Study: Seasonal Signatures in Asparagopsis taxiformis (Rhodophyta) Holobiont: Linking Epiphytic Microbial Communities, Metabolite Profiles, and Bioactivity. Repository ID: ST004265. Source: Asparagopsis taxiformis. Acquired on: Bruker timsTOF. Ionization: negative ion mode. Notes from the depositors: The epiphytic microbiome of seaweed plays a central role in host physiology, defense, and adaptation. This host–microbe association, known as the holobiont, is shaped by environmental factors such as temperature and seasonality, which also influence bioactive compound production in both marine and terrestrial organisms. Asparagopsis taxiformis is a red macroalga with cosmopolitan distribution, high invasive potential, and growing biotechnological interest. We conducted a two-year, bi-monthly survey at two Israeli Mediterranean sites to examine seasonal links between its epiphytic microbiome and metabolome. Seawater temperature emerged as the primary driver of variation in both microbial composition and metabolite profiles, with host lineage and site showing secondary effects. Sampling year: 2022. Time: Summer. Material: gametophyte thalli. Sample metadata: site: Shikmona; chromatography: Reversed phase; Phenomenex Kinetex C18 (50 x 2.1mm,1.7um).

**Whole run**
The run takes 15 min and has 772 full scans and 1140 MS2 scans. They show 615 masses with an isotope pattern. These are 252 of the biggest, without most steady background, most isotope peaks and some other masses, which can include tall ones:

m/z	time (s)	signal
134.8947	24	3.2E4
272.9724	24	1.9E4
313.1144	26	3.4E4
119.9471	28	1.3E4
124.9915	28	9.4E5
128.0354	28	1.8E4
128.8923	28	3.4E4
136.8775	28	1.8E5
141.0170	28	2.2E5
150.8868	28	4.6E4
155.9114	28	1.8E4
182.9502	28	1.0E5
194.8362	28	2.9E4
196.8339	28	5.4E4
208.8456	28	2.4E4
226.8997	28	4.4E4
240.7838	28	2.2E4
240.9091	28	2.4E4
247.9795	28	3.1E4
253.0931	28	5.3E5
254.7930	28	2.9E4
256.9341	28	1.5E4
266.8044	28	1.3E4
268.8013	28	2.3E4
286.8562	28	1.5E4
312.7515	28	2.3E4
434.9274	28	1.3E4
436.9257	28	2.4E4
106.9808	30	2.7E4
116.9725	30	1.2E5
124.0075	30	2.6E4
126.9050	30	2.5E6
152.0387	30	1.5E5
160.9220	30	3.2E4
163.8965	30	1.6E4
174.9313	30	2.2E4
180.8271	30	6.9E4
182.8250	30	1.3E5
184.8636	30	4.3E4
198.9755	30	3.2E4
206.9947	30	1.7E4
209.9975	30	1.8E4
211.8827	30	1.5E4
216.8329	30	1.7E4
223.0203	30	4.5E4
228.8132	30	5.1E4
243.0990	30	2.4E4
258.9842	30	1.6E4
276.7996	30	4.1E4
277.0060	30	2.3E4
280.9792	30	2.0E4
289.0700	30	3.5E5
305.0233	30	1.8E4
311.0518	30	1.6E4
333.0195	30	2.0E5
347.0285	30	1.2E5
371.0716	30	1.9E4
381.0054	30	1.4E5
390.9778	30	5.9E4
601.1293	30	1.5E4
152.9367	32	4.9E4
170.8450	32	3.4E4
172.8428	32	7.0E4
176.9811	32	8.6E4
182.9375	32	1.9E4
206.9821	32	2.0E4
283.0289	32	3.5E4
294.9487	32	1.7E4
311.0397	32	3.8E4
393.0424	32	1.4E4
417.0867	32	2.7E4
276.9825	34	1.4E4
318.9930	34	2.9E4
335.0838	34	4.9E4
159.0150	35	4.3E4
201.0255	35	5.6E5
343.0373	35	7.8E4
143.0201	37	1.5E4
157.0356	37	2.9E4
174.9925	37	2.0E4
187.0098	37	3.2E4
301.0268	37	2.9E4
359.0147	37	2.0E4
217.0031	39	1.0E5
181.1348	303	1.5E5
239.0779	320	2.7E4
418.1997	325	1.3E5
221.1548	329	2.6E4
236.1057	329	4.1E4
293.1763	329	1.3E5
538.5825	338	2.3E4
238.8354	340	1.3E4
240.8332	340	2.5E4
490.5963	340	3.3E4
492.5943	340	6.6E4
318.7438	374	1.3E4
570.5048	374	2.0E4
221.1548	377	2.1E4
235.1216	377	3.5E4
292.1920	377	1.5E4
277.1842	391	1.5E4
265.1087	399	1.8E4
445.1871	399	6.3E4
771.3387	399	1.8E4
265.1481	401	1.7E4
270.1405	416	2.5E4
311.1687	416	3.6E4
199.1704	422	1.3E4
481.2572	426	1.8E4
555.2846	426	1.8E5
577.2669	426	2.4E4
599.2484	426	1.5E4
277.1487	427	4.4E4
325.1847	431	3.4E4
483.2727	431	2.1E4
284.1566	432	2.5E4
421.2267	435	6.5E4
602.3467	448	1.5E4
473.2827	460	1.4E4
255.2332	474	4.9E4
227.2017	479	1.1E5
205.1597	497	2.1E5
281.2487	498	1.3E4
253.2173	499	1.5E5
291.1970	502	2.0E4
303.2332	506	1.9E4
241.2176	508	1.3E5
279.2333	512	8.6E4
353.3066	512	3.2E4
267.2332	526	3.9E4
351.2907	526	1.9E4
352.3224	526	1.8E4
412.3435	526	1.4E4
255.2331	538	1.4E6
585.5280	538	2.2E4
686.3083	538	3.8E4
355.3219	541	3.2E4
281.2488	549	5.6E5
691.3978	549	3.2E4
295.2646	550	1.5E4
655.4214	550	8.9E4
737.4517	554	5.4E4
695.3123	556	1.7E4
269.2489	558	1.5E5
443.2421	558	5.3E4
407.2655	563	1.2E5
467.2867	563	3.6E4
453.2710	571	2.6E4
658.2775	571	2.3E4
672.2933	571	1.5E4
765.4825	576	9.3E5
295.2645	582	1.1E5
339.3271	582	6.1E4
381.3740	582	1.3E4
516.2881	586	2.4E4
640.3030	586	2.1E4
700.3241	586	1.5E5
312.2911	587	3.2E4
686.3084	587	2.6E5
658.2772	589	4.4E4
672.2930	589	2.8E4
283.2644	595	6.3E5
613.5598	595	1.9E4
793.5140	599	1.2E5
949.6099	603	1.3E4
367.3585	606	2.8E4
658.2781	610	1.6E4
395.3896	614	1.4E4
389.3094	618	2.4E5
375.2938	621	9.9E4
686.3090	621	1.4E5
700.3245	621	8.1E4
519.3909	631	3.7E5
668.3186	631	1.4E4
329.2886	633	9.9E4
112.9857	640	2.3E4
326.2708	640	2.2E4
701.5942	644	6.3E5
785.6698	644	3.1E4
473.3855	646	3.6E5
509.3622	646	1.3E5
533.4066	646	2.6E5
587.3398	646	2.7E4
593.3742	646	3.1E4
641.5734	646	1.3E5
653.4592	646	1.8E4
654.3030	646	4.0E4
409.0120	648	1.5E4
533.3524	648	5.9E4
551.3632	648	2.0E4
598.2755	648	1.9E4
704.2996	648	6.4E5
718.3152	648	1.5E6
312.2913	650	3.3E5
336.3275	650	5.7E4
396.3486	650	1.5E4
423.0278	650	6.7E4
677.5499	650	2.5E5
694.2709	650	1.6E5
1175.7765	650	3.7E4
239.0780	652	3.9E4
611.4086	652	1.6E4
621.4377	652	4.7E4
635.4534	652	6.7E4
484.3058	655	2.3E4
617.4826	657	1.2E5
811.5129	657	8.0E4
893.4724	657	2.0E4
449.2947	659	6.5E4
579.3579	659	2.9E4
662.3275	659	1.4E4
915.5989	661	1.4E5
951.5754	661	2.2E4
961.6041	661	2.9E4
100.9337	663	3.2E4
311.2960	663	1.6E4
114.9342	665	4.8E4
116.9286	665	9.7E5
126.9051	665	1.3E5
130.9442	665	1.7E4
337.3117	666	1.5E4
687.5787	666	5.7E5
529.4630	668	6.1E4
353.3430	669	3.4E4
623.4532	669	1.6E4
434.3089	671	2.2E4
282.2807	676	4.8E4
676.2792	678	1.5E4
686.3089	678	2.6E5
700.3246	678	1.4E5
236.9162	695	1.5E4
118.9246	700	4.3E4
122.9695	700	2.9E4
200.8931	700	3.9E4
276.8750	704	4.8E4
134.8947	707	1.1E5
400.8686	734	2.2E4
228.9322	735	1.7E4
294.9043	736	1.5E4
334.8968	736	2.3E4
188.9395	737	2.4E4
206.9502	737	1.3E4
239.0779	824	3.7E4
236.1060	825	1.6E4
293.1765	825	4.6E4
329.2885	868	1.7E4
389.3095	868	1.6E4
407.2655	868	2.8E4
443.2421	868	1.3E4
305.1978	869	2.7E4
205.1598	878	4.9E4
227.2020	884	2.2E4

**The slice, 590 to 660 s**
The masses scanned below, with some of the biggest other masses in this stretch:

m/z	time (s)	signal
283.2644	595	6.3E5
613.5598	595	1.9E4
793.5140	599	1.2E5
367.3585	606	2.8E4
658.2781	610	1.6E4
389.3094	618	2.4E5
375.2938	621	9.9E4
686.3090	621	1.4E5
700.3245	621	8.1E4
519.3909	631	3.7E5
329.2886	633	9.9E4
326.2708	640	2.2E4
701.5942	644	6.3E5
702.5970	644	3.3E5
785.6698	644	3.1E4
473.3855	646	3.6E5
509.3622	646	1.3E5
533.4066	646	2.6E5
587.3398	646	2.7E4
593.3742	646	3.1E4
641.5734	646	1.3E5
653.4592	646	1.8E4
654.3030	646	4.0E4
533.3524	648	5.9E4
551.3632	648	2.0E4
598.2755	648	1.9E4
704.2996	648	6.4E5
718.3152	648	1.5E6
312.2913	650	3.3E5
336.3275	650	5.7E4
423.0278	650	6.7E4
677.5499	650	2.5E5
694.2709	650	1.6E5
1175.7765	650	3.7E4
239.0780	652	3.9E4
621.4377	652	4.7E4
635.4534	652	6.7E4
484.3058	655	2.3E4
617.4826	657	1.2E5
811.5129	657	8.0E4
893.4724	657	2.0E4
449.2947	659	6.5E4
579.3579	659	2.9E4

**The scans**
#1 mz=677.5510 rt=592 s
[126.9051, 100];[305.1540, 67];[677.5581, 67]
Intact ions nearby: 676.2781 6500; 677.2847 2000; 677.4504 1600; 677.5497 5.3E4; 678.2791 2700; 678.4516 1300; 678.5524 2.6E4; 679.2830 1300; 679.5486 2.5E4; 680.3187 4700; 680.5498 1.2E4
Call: Likely inorganic or metal-containing ion. A better scan would help confirm this.

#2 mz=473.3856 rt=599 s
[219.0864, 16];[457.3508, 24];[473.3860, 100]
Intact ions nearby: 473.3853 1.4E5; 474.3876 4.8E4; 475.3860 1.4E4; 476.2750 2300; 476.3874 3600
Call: Tentative composition C27H53O6-. This ion alone may not settle the call.

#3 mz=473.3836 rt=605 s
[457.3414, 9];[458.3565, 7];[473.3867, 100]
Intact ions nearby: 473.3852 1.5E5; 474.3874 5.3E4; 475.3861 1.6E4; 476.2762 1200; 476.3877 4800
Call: Tentative composition C27H53O6-. This ion alone may not settle the call.

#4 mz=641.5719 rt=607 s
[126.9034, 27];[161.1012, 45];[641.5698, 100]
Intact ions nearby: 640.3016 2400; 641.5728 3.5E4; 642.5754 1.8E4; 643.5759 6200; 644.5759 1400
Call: Composition C39H77O6-; not identified further. A better scan would help confirm this.

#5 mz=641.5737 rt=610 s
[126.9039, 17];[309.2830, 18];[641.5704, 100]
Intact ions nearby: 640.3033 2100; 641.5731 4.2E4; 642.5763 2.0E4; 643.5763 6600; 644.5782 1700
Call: Tentative composition C39H77O6-. A better scan would help confirm this.

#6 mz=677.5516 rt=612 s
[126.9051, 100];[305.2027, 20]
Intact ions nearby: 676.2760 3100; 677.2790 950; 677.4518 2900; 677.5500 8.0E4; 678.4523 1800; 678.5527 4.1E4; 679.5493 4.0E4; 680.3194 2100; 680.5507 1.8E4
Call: Tentative composition C39H78ClO6-. This ion alone may not settle the call. Much of the strong signal is not assigned to this ion.

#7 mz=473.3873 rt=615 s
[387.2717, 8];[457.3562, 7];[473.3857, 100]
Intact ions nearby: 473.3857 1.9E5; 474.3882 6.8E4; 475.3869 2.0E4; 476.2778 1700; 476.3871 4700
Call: Tentative composition C27H53O6-. A better scan would help confirm this.

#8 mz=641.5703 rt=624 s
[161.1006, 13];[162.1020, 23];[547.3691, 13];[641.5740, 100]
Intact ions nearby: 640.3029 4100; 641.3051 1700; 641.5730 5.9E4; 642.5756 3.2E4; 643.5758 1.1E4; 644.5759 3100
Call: Tentative composition C39H77O6-. A better scan would help confirm this.

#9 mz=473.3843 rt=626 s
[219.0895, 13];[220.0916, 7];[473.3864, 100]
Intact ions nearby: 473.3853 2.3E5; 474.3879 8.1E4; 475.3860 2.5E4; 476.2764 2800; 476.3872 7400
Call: Tentative composition C27H53O6-. A better scan would help confirm this.

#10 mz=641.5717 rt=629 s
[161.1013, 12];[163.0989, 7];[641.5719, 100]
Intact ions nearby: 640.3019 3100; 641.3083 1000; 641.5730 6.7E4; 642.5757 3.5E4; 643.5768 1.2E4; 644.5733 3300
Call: Tentative composition C39H77O6-. A better scan would help confirm this.

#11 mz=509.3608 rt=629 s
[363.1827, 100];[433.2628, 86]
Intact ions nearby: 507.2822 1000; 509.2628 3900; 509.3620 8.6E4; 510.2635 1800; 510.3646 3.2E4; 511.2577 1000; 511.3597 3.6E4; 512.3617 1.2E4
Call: Tentative composition C27H54ClO6-. This ion alone may not settle the call. Much of the strong signal is not assigned to this ion.

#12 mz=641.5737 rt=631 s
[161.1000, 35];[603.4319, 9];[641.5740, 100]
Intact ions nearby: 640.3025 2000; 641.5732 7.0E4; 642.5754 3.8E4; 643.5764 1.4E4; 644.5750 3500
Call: Tentative composition C39H77O6-. A better scan would help confirm this.

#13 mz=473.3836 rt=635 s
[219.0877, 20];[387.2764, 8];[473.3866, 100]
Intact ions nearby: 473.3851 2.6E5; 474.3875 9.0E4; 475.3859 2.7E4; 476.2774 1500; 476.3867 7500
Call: Composition C27H53O6-; not identified further. A better scan would help confirm this.
Assigned peaks:
  473.3866 precursor
  387.2764 C21H39O6- (C6H14 lost)
  219.0877 C9H15O6-

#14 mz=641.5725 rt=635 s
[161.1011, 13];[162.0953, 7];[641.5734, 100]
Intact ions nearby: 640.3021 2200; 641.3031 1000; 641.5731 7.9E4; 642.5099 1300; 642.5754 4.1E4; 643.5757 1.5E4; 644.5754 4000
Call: Tentative composition C39H77O6-. A better scan would help confirm this.

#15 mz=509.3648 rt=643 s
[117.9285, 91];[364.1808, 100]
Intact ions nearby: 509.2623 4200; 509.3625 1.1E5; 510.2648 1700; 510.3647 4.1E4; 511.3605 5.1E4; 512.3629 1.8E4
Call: Tentative composition C33H49O4-. A better scan would help confirm this. Much of the strong signal is not assigned to this ion.

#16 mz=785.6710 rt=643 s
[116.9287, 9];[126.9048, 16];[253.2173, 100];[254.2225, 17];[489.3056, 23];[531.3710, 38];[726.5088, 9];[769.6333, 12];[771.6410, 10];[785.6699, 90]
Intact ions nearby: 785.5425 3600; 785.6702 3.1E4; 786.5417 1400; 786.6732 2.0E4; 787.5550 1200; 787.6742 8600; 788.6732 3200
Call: Tentative composition C50H89O6-. A better scan would help confirm this.
Assigned peaks:
  785.6699 precursor
  769.6333 C49H85O6- (CH4 lost)
  531.3710 C32H51O6-
  253.2173 C16H29O2-

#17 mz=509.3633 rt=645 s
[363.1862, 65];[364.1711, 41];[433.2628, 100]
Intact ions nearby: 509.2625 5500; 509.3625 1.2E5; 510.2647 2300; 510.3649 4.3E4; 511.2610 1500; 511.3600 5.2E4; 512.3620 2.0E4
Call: Tentative composition C27H54ClO6-. This ion alone may not settle the call. Much of the strong signal is not assigned to this ion.

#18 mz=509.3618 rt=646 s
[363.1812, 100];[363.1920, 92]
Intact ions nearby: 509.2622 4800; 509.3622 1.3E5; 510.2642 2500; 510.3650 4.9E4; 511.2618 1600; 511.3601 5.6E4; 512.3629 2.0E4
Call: Composition C27H54ClO6-; not identified further. This ion alone may not settle the call. Much of the strong signal is not assigned to this ion.

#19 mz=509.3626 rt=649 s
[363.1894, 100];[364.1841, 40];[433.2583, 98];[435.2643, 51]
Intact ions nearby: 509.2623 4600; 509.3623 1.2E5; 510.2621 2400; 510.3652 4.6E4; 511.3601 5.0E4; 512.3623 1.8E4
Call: Composition C27H54ClO6-; not identified further. This ion alone may not settle the call. Much of the strong signal is not assigned to this ion.

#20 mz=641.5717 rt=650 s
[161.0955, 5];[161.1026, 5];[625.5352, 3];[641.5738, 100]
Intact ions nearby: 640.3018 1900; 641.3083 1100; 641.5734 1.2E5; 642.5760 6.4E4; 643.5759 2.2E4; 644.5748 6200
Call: Tentative composition C39H77O6-. A better scan would help confirm this.

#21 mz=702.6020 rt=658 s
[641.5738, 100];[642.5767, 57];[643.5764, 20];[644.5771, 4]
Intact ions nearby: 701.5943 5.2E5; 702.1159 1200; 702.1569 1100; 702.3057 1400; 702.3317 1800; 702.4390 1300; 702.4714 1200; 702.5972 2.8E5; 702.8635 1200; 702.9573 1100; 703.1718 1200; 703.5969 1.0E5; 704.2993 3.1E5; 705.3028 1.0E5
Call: Tentative composition C42H81NNaO5-. This ion alone may not settle the call.

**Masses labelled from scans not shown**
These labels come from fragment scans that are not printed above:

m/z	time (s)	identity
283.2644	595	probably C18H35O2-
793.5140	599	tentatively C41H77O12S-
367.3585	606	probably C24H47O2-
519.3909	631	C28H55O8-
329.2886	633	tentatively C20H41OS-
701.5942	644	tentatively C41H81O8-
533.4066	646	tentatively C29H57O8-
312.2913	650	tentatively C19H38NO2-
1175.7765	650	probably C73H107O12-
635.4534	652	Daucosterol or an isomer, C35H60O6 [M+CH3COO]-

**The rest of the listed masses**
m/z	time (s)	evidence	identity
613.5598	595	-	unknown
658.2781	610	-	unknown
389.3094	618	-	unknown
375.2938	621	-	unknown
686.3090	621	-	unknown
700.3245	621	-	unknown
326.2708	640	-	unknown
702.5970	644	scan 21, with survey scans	probably an isotope peak of 701.5942, and not the ion that its scan alone suggests
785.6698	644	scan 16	tentatively C50H89O6-
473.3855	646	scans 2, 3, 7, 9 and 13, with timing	probably [M-H]- of the molecule that gives 533.4066 (tentatively C27H54O6)
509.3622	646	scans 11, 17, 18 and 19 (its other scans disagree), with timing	probably [M+Cl]- of the molecule that gives 533.4066 (tentatively C27H54O6)
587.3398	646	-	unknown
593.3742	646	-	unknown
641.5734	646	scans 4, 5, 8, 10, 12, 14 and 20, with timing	probably [M-H]- of the molecule that gives 701.5942 (tentatively C39H78O6)
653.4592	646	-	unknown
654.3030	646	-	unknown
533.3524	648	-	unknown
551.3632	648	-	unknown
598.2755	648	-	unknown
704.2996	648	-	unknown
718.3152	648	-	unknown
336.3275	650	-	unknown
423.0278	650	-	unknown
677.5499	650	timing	probably [M+Cl]- of the molecule that gives 701.5942 (tentatively C39H78O6)
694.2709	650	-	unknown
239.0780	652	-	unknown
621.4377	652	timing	probably [M+HCOO]- of the molecule that gives 635.4534 (Daucosterol or an isomer)
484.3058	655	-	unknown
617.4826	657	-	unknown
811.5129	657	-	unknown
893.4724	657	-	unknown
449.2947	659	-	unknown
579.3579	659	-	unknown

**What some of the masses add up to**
- At 644 s, 3 masses probably come from one molecule, C39H78O6: 701.5942 [M+CH3COO]-, 641.5734 [M-H]- and 677.5499 [M+Cl]-.
- At 646 s, 3 masses probably come from one molecule, C27H54O6: 533.4066 [M+CH3COO]-, 473.3855 [M-H]- and 509.3622 [M+Cl]-.
- At 652 s, 2 masses probably come from one molecule, Daucosterol or an isomer (C35H60O6): 635.4534 [M+CH3COO]- and 621.4377 [M+HCOO]-.